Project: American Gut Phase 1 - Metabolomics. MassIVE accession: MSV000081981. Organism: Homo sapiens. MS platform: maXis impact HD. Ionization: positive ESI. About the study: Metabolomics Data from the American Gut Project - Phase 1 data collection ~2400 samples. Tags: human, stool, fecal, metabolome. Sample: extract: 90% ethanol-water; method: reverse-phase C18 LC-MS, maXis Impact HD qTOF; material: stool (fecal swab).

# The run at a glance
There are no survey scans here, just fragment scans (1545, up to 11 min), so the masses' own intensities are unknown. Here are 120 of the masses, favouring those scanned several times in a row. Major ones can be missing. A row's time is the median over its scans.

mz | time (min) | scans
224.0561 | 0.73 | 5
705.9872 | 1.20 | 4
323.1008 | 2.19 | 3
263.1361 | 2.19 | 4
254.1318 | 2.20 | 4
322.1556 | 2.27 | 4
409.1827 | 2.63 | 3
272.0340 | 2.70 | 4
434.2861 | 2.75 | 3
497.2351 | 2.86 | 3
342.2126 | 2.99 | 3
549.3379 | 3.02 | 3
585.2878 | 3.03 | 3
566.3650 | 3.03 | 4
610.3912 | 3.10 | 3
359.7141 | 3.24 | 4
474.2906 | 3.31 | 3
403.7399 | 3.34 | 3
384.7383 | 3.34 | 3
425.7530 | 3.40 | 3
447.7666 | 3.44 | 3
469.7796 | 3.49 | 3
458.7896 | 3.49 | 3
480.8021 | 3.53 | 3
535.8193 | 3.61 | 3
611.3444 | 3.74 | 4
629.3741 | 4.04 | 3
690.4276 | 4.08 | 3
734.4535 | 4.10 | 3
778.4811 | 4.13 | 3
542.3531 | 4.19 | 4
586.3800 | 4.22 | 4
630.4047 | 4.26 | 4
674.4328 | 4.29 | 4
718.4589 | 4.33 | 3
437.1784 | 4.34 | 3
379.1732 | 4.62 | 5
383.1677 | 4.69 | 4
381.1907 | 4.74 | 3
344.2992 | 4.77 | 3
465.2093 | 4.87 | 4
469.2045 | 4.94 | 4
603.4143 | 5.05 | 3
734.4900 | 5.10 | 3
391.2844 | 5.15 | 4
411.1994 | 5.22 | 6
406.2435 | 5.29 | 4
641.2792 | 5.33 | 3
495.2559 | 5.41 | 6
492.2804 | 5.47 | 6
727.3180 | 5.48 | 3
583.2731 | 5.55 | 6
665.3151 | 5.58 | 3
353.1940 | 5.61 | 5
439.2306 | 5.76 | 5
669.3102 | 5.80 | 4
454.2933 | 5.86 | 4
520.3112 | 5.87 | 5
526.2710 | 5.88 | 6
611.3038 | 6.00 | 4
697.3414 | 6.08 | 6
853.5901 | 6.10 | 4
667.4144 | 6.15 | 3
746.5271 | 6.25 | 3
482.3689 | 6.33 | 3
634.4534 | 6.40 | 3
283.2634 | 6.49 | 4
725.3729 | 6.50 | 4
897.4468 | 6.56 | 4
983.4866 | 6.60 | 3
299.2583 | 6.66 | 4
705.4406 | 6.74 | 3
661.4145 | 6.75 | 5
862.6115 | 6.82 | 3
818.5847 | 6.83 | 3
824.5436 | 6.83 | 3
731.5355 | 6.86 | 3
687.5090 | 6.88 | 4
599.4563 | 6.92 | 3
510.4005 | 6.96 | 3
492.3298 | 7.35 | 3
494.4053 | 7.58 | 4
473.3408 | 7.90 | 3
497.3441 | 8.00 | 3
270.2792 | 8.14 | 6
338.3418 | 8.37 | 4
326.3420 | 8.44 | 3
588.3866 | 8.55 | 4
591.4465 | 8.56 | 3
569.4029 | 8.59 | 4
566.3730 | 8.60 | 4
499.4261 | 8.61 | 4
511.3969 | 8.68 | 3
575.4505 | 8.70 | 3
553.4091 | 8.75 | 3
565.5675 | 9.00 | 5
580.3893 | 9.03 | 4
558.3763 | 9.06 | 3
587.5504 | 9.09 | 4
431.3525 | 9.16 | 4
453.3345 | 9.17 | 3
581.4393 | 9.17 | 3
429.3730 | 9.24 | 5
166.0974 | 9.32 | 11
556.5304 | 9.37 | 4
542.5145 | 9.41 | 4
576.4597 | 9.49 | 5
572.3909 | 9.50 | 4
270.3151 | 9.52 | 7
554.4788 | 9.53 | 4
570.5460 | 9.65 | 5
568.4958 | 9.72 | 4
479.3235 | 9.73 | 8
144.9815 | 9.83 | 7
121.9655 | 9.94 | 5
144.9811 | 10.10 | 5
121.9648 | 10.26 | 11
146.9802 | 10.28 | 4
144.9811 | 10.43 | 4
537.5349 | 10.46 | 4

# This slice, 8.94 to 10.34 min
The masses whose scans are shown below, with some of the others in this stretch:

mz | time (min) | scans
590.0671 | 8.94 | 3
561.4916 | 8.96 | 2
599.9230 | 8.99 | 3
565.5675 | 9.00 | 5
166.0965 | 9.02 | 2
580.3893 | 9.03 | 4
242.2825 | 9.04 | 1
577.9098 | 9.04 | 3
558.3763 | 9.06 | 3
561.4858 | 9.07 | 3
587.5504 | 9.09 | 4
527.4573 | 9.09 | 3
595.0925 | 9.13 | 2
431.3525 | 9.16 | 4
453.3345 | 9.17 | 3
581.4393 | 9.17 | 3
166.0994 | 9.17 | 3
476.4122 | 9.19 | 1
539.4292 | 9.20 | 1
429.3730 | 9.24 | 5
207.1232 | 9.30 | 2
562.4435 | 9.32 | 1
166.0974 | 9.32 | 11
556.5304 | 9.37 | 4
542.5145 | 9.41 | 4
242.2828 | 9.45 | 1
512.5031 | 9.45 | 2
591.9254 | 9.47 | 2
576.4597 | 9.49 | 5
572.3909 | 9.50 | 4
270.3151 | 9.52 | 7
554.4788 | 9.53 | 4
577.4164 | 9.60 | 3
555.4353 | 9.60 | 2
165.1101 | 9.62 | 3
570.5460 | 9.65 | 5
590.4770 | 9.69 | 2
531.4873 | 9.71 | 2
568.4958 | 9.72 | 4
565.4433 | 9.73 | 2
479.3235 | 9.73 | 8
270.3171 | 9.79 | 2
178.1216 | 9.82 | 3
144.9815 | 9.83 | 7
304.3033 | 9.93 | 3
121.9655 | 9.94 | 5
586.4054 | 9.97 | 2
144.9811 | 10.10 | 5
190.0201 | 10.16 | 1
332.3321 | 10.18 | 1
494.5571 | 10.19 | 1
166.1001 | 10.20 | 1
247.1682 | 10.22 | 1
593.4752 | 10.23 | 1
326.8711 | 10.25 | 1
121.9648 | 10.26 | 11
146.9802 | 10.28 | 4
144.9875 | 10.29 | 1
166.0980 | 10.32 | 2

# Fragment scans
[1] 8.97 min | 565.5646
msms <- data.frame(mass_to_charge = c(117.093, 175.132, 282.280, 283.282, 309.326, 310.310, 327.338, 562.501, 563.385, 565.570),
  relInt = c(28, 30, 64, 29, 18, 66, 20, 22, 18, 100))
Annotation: Best ion formula, uncertain: C36H73N2O2+. This scan alone may not settle the call.

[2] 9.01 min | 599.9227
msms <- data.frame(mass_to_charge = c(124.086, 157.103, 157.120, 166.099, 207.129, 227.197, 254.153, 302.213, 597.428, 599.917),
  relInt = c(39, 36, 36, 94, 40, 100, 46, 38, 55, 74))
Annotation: Fragments with one fitting formula: 124.086 C6H10N3+. Formula: undetermined. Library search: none.

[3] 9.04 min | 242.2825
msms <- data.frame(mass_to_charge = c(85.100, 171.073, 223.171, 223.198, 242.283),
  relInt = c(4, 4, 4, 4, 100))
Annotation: The ion is C16H36N+. This scan alone may not settle the call.

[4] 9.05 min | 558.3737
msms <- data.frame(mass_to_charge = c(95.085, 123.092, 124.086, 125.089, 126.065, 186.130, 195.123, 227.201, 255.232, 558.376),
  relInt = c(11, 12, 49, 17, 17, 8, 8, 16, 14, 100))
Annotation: Fragments with one fitting formula: 124.086 C6H10N3+, 123.092 C7H11N2+, 95.085 C7H11+. Formula: undetermined. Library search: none.

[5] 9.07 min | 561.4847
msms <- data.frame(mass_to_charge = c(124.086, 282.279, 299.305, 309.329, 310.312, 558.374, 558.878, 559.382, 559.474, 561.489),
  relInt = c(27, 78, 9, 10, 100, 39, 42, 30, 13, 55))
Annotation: Best ion formula, uncertain: C36H65O4+. This scan alone may not settle the call. Much of the strong signal is not assigned to this ion.

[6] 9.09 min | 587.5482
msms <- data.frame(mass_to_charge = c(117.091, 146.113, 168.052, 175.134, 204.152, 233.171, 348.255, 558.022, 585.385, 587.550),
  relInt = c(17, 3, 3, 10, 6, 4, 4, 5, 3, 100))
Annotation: Best ion formula, uncertain: C36H72N2NaO2+. This ion alone may not settle the call.

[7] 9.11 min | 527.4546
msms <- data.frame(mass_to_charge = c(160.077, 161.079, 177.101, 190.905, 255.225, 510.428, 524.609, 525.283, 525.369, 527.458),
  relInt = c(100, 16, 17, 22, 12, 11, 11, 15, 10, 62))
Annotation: Neutral losses: NH3 to 510.428. Best ion formula, uncertain: C34H59N2O2+.

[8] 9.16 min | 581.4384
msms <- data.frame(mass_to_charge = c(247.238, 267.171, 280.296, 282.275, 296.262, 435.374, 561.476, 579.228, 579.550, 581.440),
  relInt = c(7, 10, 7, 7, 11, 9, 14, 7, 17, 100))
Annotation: Best ion formula, uncertain: C32H62NaO7+. This ion alone may not settle the call.

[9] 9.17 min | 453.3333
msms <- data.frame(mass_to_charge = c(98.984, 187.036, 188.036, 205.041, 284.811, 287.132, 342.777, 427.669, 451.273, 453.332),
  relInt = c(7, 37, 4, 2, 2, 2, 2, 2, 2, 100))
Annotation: Best ion formula, uncertain: C30H45O3+. This scan alone may not settle the call.

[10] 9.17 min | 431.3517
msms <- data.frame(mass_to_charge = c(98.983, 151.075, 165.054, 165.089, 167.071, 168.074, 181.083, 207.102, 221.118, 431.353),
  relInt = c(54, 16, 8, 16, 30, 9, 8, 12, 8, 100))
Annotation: Best ion formula, uncertain: C28H47O3+. This scan alone may not settle the call.

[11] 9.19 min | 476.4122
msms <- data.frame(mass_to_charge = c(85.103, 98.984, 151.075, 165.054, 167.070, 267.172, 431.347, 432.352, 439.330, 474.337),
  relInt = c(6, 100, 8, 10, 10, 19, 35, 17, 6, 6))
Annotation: Best ion formula, uncertain: C30H54NO3+. This scan alone may not settle the call. Much of the strong signal is not assigned to this ion.

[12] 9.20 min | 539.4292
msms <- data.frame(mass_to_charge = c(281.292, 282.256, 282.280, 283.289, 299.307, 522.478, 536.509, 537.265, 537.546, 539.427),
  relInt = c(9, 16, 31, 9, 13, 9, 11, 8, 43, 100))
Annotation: Best ion formula, uncertain: C32H59O6+. The call may need more than this one scan.

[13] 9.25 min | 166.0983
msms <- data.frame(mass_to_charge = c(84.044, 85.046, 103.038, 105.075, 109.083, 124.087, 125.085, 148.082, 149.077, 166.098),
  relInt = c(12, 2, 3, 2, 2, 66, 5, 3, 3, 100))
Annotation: Neutral losses: C2H2O to 124.087. Best ion formula, uncertain: C8H12N3O+. This scan alone may not settle the call.

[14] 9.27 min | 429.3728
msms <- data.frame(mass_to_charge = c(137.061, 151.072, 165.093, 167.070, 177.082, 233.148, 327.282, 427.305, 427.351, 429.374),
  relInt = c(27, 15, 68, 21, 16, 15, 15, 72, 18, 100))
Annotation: Best ion formula, uncertain: C29H49O2+. Much of the strong signal is not assigned to this ion.

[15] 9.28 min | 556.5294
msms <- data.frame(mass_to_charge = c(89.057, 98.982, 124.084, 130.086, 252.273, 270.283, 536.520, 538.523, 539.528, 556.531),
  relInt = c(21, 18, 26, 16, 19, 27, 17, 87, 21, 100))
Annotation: The ion is C34H70NO4+. This scan alone may not settle the call.

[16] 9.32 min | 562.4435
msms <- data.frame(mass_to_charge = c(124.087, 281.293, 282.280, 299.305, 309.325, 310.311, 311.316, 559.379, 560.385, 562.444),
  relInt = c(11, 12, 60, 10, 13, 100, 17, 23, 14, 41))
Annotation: Best ion formula, uncertain: C32H61NNaO5+. This ion alone may not settle the call.

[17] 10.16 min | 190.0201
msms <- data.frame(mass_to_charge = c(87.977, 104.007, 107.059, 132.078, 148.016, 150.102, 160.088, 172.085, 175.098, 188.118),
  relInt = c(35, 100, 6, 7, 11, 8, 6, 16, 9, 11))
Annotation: Formula: undetermined. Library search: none.

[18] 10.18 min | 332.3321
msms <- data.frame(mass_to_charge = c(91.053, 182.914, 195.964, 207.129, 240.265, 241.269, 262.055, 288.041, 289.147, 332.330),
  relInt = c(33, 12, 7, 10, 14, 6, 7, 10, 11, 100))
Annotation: Best ion formula, uncertain: C23H42N+.

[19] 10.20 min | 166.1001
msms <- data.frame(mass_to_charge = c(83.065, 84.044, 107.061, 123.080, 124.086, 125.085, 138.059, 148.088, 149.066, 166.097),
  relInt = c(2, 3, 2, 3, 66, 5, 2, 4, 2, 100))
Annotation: Likely formula C8H11N3O ([M+H]+, ion C8H12N3O+).
Candidates for C8H11N3O [M+H]+, with the chance of each:
CC(=O)Nc1ccc(C)c(N)n1 (in silico), p=8%
N-(2,4-diaminophenyl)acetamide, CC(=O)Nc1ccc(N)cc1N, p=8%
CC(=O)Nc1nc(N)ccc1C (in silico), p=4%
CC(=O)Nc1cc(C)cc(N)n1 (in silico), p=4%
none of these, p=76%

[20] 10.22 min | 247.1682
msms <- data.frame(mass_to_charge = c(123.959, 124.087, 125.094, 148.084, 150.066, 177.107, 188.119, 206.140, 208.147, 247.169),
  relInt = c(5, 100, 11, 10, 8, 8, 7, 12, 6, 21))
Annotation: Best ion formula, uncertain: C16H23O2+. This scan alone may not settle the call. Much of the strong signal is not assigned to this ion.

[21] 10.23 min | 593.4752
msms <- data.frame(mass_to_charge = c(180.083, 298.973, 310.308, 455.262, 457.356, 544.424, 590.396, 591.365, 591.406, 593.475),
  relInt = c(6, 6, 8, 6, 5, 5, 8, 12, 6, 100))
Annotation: Best ion formula, uncertain: C36H65O6+. This scan alone may not settle the call.

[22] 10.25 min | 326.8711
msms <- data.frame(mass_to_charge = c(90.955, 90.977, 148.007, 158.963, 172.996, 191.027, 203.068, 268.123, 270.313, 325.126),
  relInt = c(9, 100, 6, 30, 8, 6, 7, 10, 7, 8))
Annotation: Likely inorganic or metal-containing ion. This scan alone may not settle the call.

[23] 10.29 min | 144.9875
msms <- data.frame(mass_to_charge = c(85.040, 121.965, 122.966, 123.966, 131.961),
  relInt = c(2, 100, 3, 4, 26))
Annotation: Likely inorganic or metal-containing ion.

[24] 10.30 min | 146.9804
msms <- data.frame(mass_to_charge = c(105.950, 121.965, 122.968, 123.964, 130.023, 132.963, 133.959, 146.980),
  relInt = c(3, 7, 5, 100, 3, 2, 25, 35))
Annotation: Likely inorganic or metal-containing ion.

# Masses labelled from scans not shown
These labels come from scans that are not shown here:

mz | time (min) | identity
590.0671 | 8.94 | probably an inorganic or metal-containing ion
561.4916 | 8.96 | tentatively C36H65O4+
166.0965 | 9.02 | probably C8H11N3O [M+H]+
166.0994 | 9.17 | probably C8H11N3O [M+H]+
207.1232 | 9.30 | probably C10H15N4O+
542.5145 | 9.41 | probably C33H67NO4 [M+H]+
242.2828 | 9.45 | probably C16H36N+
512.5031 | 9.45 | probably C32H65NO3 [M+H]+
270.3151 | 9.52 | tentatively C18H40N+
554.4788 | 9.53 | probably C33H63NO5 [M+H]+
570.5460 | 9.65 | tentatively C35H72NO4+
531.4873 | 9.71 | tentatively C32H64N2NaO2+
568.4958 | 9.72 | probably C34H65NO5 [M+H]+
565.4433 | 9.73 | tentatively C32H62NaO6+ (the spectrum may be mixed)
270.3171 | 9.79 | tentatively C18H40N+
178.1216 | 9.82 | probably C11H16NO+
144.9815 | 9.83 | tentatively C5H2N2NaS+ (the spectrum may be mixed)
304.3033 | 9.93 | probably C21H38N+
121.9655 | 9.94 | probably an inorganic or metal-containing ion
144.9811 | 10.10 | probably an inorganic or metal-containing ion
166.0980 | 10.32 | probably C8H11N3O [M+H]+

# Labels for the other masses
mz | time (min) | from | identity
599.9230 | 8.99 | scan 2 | unknown
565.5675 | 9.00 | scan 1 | tentatively C36H73N2O2+
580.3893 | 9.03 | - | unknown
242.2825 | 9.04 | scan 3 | probably C16H36N+
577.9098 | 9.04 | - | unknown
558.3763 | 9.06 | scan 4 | unknown
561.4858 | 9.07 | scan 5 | tentatively C36H65O4+ (the spectrum may be mixed)
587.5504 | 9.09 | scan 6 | tentatively C36H72N2NaO2+
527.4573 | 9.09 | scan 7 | tentatively C34H59N2O2+
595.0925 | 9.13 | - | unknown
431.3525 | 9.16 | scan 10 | tentatively C28H47O3+
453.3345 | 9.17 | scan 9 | tentatively C30H45O3+
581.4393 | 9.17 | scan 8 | tentatively C32H62NaO7+
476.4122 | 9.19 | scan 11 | tentatively C30H54NO3+ (the spectrum may be mixed)
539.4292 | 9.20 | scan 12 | tentatively C32H59O6+
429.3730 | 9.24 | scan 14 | tentatively C29H49O2+ (the spectrum may be mixed)
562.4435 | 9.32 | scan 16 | tentatively C32H61NNaO5+
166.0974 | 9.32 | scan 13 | tentatively C8H12N3O+
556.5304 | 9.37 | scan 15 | probably C34H70NO4+
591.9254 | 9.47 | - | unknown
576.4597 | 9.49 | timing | probably [M+Na]+ of the molecule that gives 554.4788 (C33H63NO5)
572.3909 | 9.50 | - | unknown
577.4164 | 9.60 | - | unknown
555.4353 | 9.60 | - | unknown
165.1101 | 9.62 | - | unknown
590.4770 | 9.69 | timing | probably [M+Na]+ of the molecule that gives 568.4958 (C34H65NO5)
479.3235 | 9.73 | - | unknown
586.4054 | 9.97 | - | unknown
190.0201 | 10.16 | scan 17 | unknown
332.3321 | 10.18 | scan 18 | tentatively C23H42N+
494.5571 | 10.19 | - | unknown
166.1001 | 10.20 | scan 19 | probably C8H11N3O [M+H]+
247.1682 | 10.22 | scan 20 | tentatively C16H23O2+ (the spectrum may be mixed)
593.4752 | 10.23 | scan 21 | tentatively C36H65O6+
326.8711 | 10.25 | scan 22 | probably an inorganic or metal-containing ion
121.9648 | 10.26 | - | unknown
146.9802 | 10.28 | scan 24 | probably an inorganic or metal-containing ion
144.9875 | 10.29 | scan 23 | probably an inorganic or metal-containing ion

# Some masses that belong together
- At 9.53 min, 2 masses probably come from one molecule, C33H63NO5: 554.4788 [M+H]+ and 576.4597 [M+Na]+.
- At 9.72 min, 2 masses probably come from one molecule, C34H65NO5: 568.4958 [M+H]+ and 590.4770 [M+Na]+.